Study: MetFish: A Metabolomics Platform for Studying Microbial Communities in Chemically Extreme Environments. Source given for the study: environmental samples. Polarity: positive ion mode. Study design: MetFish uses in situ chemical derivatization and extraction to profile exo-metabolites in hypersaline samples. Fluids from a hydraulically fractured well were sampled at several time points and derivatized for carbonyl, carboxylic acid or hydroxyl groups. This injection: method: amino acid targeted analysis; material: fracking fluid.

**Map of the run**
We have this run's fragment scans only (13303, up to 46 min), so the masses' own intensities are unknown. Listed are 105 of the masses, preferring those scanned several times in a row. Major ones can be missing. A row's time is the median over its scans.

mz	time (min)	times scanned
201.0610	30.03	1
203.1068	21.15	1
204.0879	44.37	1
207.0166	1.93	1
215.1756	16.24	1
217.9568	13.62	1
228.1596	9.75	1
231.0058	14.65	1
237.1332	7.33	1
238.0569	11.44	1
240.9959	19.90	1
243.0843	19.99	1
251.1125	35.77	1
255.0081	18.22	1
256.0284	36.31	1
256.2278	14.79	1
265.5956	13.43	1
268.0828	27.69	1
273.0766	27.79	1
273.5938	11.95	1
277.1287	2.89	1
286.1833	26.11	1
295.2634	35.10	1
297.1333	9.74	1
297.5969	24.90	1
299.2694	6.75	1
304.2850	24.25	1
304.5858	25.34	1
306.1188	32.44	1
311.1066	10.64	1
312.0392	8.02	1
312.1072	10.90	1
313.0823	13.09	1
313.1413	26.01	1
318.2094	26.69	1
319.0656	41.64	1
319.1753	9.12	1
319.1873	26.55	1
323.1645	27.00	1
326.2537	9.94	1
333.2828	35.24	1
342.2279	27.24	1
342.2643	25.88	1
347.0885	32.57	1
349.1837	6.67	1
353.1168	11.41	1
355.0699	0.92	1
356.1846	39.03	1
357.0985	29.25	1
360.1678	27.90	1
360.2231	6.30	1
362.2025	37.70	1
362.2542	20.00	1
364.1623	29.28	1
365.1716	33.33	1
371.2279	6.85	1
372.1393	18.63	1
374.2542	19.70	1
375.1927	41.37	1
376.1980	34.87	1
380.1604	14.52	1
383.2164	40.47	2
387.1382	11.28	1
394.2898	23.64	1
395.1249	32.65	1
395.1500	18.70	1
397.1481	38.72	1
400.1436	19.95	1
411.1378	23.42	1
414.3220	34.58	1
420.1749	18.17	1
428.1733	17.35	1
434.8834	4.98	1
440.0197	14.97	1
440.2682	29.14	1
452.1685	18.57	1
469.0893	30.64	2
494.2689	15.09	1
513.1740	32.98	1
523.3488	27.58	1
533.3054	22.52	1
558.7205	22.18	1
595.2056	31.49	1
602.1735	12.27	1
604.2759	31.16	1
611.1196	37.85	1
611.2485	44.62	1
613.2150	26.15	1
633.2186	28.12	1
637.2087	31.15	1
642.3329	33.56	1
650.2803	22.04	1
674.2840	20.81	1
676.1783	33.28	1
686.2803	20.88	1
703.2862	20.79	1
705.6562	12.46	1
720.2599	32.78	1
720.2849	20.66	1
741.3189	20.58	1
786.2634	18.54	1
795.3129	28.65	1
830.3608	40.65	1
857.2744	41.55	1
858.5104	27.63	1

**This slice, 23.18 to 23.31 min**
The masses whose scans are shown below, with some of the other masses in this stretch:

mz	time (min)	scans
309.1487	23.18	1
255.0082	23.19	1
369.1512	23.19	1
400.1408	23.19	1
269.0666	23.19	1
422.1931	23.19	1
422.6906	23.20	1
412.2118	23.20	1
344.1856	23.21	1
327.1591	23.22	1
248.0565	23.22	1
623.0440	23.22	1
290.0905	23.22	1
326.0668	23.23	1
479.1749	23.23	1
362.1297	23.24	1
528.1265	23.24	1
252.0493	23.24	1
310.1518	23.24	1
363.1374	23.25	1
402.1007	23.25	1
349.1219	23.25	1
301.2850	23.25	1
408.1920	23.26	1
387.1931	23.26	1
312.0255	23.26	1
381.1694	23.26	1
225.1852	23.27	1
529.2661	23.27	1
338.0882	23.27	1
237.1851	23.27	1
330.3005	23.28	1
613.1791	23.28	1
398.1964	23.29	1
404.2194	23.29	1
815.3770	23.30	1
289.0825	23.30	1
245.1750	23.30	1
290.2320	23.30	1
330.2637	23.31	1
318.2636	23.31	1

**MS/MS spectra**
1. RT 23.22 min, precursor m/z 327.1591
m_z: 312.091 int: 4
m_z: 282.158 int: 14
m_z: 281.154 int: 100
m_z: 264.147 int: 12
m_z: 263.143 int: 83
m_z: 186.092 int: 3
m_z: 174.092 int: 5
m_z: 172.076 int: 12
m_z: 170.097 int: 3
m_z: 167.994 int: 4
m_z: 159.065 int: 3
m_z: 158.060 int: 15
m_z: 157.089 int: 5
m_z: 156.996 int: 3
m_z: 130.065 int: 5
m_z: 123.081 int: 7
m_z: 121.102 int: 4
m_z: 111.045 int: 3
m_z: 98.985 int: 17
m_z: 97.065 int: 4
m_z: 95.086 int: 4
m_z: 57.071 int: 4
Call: Ion C20H23O4+, likely [M+H]+ of C20H22O4; structure open.
Annotated peaks:
281.154: C19H21O2+ (loss of CH2O2)
263.143: C19H19O+ (loss of CH2O2 + H2O)
123.081: C8H11O+
57.071: C4H9+

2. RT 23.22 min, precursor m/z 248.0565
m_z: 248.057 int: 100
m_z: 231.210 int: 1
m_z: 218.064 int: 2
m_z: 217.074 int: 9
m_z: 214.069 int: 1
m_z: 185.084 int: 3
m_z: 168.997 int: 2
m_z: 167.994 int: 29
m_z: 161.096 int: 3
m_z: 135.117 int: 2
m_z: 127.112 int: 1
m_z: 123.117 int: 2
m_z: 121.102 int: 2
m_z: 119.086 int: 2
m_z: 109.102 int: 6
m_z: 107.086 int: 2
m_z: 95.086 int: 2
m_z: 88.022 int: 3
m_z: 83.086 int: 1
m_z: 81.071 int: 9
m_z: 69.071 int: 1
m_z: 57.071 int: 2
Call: Best ion formula, uncertain: C13H14NS2+.
Chance of each structure for C13H15NOS2 [M+H-H2O]+:
0.20 2-(1,3-benzothiazol-2-ylsulfanyl)cyclohexan-1-ol, OC1CCCCC1Sc1nc2ccccc2s1
0.80 not listed
Annotated peaks:
248.057: C13H14NS2+ (precursor)
214.069: C13H12NS+ (loss of H2S)
167.994: C7H6NS2+ (loss of C6H8)
119.086: C9H11+
107.086: C8H11+
95.086: C7H11+
88.022: C3H6NS+
81.071: C6H9+
69.071: C5H9+
57.071: C4H9+

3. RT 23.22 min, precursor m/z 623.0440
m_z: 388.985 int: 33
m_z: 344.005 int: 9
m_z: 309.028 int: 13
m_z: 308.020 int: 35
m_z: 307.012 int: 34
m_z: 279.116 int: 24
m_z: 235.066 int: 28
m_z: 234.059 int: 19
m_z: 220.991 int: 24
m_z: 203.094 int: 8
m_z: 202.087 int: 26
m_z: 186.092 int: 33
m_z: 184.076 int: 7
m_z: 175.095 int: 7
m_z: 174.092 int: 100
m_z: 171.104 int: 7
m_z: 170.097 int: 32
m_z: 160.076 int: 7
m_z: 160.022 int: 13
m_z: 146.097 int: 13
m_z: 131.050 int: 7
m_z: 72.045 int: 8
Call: By mass alone: 146.097 C10H12N+, 72.045 C3H6NO+. No confident formula. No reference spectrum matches.

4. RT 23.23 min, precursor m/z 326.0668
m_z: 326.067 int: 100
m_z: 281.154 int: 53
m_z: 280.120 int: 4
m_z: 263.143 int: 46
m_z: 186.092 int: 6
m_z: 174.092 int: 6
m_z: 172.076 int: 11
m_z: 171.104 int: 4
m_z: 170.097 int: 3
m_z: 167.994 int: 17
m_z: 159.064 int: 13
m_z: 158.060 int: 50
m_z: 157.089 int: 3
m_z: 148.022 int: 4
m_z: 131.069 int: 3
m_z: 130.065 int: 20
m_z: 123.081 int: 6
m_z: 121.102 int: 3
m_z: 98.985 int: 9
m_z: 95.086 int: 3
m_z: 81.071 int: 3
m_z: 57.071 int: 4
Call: By mass alone: 130.065 C9H8N+, 123.081 C8H11O+, 121.102 C9H13+, 95.086 C7H11+, 81.071 C6H9+, 57.071 C4H9+. Commonly read as 130.065 (indole methylene), though other structures fit. No confident formula. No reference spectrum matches.

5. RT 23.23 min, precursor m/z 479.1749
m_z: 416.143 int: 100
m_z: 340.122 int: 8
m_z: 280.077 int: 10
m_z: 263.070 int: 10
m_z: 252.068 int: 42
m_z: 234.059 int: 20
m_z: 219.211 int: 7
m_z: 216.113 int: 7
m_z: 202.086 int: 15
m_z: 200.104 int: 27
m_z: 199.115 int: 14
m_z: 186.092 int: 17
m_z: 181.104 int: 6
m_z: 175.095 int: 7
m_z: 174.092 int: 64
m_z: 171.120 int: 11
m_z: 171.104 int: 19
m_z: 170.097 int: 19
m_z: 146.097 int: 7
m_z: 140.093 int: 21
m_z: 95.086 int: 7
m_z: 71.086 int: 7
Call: By mass alone: 146.097 C10H12N+, 95.086 C7H11+, 71.086 C5H11+. No confident formula. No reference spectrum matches.

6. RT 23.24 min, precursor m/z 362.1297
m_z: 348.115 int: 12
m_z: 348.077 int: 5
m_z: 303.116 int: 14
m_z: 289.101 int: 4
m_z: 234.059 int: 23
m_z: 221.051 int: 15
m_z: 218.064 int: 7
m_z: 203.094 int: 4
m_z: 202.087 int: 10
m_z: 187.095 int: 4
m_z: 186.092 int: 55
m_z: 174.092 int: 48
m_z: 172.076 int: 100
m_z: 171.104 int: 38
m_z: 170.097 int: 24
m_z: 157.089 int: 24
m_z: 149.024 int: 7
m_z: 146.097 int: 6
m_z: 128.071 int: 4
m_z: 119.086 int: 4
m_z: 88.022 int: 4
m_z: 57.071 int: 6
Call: By mass alone: 146.097 C10H12N+, 57.071 C4H9+. No confident formula. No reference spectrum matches.

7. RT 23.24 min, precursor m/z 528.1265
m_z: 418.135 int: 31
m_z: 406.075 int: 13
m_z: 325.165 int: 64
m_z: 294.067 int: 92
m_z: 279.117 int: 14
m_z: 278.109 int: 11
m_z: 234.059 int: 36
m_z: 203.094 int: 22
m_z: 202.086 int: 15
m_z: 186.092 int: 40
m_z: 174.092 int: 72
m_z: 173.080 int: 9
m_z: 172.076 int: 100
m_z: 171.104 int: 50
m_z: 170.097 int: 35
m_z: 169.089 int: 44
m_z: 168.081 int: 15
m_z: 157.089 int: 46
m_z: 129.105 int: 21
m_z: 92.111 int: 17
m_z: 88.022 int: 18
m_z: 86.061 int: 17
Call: By mass alone: 86.061 C4H8NO+. Formula candidates: C25H26N3O6S2+, score 0.14. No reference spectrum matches.

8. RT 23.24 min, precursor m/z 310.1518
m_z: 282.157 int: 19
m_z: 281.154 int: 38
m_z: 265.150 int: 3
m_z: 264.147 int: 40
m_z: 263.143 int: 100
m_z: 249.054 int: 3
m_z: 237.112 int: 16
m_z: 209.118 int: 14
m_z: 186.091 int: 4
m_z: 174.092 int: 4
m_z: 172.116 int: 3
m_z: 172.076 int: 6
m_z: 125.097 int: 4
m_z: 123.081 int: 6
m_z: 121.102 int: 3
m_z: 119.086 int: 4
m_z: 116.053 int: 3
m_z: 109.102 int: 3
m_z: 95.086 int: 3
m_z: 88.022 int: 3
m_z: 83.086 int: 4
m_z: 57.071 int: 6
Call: Best ion formula, uncertain: C20H21O3+. The selected precursor is its M+1 isotope peak.

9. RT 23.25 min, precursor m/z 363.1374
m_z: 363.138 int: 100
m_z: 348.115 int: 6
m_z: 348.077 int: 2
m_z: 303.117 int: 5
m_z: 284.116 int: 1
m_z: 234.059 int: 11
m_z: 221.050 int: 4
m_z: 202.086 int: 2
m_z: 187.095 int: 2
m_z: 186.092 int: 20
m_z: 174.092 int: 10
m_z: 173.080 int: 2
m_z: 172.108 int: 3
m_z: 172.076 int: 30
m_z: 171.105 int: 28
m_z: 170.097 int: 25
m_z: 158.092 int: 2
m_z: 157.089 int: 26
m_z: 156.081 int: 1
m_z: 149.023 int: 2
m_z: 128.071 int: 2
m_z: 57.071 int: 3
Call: Ion C18H23N2O4S+, likely [M+H]+ of C18H22N2O4S; structure open.
Annotated peaks:
363.138: C18H23N2O4S+ (precursor)
348.115: C17H20N2O4S+•
303.117: C16H19N2O2S+ (loss of C2H4O2)
234.059: C12H12NO2S+
186.092: C12H12NO+
172.076: C11H10NO+
157.089: C11H11N+•
149.023: C8H5O3+
128.071: C6H10NO2+
57.071: C4H9+

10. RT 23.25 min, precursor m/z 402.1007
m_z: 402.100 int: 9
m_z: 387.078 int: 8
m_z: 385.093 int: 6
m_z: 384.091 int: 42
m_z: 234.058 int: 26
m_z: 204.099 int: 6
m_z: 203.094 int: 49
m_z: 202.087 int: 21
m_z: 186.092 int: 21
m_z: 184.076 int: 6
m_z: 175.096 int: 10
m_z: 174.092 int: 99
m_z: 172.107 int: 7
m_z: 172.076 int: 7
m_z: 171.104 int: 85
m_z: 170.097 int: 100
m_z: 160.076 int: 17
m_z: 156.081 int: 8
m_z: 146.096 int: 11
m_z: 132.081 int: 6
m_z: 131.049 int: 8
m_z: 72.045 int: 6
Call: Best ion formula, uncertain: C20H20NO6S+.
Annotated peaks:
402.100: C20H20NO6S+ (precursor)
384.091: C20H18NO5S+ (loss of H2O)
203.094: C12H13NO2+•
202.087: C12H12NO2+
186.092: C12H12NO+
184.076: C12H10NO+
172.076: C11H10NO+
160.076: C10H10NO+
156.081: C11H10N+
146.096: C10H12N+
132.081: C9H10N+
131.049: C9H7O+
72.045: C3H6NO+

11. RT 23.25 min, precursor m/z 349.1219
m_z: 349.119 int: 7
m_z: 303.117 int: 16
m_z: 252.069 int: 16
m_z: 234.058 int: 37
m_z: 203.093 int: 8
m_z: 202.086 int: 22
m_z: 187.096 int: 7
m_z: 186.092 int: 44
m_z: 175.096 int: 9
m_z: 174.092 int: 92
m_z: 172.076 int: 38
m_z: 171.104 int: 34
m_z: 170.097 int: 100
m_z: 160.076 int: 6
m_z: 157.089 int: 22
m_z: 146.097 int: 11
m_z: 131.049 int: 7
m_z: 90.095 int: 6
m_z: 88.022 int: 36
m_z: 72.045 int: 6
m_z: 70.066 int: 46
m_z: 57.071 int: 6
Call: [M+H]+ of C17H20N2O4S; a weak lead is CN(C)c1cccc2c(S(=O)(=O)N3CCCC3C(=O)O)cccc12 or something close to it. Class: Naphthalenes.
Chance of each structure for C17H20N2O4S [M+H]+:
0.36 CN(C)c1cccc2c(S(=O)(=O)N3CCCC3C(=O)O)cccc12
0.64 not listed
Annotated peaks:
349.119: C17H21N2O4S+ (precursor)
303.117: C16H19N2O2S+ (loss of CH2O2)
202.086: C12H12NO2+
186.092: C12H12NO+
172.076: C11H10NO+
160.076: C10H10NO+
157.089: C11H11N+•
146.097: C10H12N+
131.049: C9H7O+
88.022: C3H6NS+
72.045: C3H6NO+
70.066: C4H8N+
57.071: C4H9+

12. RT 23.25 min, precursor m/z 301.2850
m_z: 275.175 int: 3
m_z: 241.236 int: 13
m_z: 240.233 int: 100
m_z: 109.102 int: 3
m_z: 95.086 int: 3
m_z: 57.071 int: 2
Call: [M+H]+ of C17H36N2O2; a weak lead is lauramidopropyl dimethylamine oxide, CCCCCCCCCCCC(=O)NCCC[N+](C)(C)[O-] or something close to it. Class: Fatty Acyls.
Chance of each structure for C17H36N2O2 [M+H]+:
0.44 lauramidopropyl dimethylamine oxide, CCCCCCCCCCCC(=O)NCCC[N+](C)(C)[O-]
0.56 not listed
Annotated peaks:
240.233: C15H30NO+ (loss of C2H7NO)

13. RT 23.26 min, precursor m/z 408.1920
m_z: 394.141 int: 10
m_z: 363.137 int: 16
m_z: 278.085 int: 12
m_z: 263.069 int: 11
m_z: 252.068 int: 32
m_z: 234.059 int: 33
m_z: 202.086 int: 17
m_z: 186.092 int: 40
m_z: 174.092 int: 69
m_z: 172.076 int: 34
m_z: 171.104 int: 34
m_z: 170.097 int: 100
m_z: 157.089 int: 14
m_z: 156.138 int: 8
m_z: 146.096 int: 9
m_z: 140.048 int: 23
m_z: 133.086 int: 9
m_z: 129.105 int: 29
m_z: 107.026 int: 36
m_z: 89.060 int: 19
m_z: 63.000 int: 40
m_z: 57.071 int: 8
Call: By mass alone: 133.086 C6H13O3+, 89.060 C4H9O2+, 57.071 C4H9+. Commonly read as 89.060 (polyethylene glycol unit), though other structures fit. No confident formula. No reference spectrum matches.

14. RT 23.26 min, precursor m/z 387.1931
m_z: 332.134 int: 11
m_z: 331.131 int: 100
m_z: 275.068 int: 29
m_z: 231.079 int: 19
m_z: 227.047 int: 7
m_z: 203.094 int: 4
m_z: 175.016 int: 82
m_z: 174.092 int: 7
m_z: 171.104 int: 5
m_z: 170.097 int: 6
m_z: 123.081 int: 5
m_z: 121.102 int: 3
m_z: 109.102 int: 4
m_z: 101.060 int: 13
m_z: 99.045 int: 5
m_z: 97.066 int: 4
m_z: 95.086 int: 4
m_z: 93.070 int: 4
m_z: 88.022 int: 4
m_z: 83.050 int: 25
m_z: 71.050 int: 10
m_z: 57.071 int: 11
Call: Best ion formula, uncertain: C21H27N2O5+.
Annotated peaks:
331.131: C17H19N2O5+ (loss of C4H8)
275.068: C13H11N2O5+
231.079: C12H11N2O3+
227.047: C12H7N2O3+
123.081: C8H11O+
109.102: C8H13+
101.060: C5H9O2+
99.045: C5H7O2+
93.070: C7H9+
83.050: C5H7O+
71.050: C4H7O+
57.071: C4H9+

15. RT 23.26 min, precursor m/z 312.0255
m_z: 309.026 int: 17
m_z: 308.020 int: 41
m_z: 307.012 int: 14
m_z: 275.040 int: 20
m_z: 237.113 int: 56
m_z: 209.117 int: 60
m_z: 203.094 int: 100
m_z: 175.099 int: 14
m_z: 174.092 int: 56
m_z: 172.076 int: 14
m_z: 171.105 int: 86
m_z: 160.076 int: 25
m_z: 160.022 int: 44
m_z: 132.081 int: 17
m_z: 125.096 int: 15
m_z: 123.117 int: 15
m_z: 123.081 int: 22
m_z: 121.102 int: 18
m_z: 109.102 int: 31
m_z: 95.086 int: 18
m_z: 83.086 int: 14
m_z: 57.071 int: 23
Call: By mass alone: 132.081 C9H10N+, 109.102 C8H13+, 95.086 C7H11+, 83.086 C6H11+, 57.071 C4H9+. No confident formula. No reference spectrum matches.

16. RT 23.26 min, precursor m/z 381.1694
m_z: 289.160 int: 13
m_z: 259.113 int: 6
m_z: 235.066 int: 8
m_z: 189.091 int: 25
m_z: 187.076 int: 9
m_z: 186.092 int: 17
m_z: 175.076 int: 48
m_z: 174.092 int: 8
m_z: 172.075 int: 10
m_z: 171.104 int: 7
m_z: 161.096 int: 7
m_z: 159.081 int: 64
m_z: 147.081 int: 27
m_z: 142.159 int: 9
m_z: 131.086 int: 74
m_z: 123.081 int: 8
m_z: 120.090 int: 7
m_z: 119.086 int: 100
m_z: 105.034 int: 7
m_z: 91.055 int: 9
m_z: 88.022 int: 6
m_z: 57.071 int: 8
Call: By mass alone: 142.159 C9H20N+, 131.086 C10H11+, 123.081 C8H11O+, 119.086 C9H11+, 91.055 C7H7+, 57.071 C4H9+. Formula candidates: C15H29N2O7S+, score 0.21. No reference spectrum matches.

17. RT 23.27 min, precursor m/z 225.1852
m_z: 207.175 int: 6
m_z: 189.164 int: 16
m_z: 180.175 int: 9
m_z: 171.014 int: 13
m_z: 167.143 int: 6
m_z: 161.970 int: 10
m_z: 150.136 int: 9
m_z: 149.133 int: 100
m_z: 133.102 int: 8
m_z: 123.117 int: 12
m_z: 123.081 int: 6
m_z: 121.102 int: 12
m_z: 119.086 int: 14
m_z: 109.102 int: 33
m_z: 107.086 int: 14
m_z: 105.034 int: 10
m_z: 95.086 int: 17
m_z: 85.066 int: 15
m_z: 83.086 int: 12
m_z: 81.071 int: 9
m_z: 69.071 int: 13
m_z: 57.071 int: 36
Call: The ion is C14H25O2+.
Annotated peaks:
207.175: C14H23O+ (loss of H2O)
189.164: C14H21+ (loss of 2 H2O)
167.143: C11H19O+ (loss of C3H6O)
149.133: C11H17+ (loss of C3H8O2)
123.117: C9H15+
123.081: C8H11O+
121.102: C9H13+
119.086: C9H11+
109.102: C8H13+
107.086: C8H11+
95.086: C7H11+
85.066: C5H9O+
83.086: C6H11+
81.071: C6H9+
69.071: C5H9+
57.071: C4H9+

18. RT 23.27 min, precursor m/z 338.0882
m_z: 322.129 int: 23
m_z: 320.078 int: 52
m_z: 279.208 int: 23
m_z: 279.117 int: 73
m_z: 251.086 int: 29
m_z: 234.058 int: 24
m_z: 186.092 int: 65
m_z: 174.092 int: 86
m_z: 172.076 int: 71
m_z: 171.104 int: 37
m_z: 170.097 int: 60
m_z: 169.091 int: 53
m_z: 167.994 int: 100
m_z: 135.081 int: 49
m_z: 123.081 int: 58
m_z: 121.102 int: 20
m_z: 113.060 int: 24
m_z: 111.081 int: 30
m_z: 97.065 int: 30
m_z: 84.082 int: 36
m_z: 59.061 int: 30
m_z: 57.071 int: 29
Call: By mass alone: 123.081 C8H11O+, 121.102 C9H13+, 113.060 C6H9O2+, 111.081 C7H11O+, 97.065 C6H9O+, 84.082 C5H10N+, 59.061 C2H7N2+, 57.071 C4H9+. Commonly read as 84.082 (lysine or pipecolate immonium), though other structures fit. No confident formula. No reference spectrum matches.

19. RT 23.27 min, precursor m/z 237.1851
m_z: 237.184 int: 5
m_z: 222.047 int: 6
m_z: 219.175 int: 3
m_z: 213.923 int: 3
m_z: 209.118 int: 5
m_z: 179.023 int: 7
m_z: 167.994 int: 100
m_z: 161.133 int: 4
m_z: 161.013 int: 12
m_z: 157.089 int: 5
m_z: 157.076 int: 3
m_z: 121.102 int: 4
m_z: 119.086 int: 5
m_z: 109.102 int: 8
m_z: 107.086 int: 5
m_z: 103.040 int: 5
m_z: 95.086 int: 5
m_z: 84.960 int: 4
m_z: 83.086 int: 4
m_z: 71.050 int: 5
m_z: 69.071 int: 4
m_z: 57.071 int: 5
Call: Ion C15H25O2+, likely [M+H]+ of C15H24O2; structure open. Much of the strong signal is not assigned to this ion.

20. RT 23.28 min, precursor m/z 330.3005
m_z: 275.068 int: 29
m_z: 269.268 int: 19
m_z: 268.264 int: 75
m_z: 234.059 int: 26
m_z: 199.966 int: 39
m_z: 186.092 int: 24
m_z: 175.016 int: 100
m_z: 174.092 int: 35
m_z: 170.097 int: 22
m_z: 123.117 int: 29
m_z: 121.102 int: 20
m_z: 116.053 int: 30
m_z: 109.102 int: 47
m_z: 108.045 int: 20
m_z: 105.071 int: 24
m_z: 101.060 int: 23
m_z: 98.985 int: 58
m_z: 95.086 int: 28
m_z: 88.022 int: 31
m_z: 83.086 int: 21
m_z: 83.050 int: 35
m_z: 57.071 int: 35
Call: Best ion formula, uncertain: C19H40NO3+.
Annotated peaks:
268.264: C17H34NO+ (loss of C2H6O2)
123.117: C9H15+
121.102: C9H13+
109.102: C8H13+
105.071: C8H9+
101.060: C5H9O2+
95.086: C7H11+
83.086: C6H11+
83.050: C5H7O+
57.071: C4H9+

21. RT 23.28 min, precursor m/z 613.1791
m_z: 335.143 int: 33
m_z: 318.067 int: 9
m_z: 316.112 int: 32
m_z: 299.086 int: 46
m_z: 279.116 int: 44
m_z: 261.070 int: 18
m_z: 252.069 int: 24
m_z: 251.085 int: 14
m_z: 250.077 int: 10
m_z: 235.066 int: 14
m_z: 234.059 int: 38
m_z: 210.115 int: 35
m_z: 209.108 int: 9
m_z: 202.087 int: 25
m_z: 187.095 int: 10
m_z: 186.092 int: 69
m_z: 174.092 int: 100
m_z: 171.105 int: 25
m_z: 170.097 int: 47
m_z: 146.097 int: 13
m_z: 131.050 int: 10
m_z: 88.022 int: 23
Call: By mass alone: 146.097 C10H12N+. No confident formula. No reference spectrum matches.

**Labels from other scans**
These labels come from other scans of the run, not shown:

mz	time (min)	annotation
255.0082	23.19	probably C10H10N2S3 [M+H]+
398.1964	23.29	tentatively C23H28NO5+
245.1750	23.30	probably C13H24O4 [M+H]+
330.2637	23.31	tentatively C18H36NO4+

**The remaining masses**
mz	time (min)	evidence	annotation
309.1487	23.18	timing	probably [M+H-H2O]+ of the molecule that gives 327.1591 (C20H22O4)
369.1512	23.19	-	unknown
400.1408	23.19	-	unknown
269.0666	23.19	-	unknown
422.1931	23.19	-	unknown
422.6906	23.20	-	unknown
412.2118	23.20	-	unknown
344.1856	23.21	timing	probably [M+NH4]+ of the molecule that gives 327.1591 (C20H22O4)
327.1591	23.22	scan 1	probably C20H22O4 [M+H]+
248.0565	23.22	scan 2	tentatively C13H14NS2+
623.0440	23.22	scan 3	unknown
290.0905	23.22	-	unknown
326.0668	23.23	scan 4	unknown
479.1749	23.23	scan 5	unknown
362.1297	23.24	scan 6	unknown
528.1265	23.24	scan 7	unknown
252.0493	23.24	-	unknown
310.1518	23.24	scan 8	perhaps an isotope peak of C20H21O3+
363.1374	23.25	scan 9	probably C18H22N2O4S [M+H]+
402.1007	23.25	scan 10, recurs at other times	tentatively C20H20NO6S+ (perhaps background, or a peak's tail)
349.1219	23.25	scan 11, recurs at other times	tentatively CN(C)c1cccc2c(S(=O)(=O)N3CCCC3C(=O)O)cccc12 or an isomer, C17H20N2O4S [M+H]+ (perhaps background, or a peak's tail)
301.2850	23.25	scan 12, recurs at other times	tentatively lauramidopropyl dimethylamine oxide or an isomer, C17H36N2O2 [M+H]+, usually a lab contaminant (perhaps background, or a peak's tail)
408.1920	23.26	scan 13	unknown
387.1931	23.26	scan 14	tentatively C21H27N2O5+
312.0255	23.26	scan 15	unknown
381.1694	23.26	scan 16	unknown
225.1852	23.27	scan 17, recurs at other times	C14H25O2+ (perhaps background, or a peak's tail)
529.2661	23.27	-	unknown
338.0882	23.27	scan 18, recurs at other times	unknown (perhaps background, or a peak's tail)
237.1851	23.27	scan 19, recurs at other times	probably C15H24O2 [M+H]+ (the spectrum may be mixed) (perhaps background, or a peak's tail)
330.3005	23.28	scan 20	tentatively C19H40NO3+
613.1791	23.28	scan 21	unknown
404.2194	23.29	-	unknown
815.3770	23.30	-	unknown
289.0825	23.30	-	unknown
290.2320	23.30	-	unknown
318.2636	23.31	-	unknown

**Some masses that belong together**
- At 23.22 min, 3 masses probably come from one molecule, C20H22O4: 327.1591 [M+H]+, 344.1856 [M+NH4]+ and 309.1487 [M+H-H2O]+.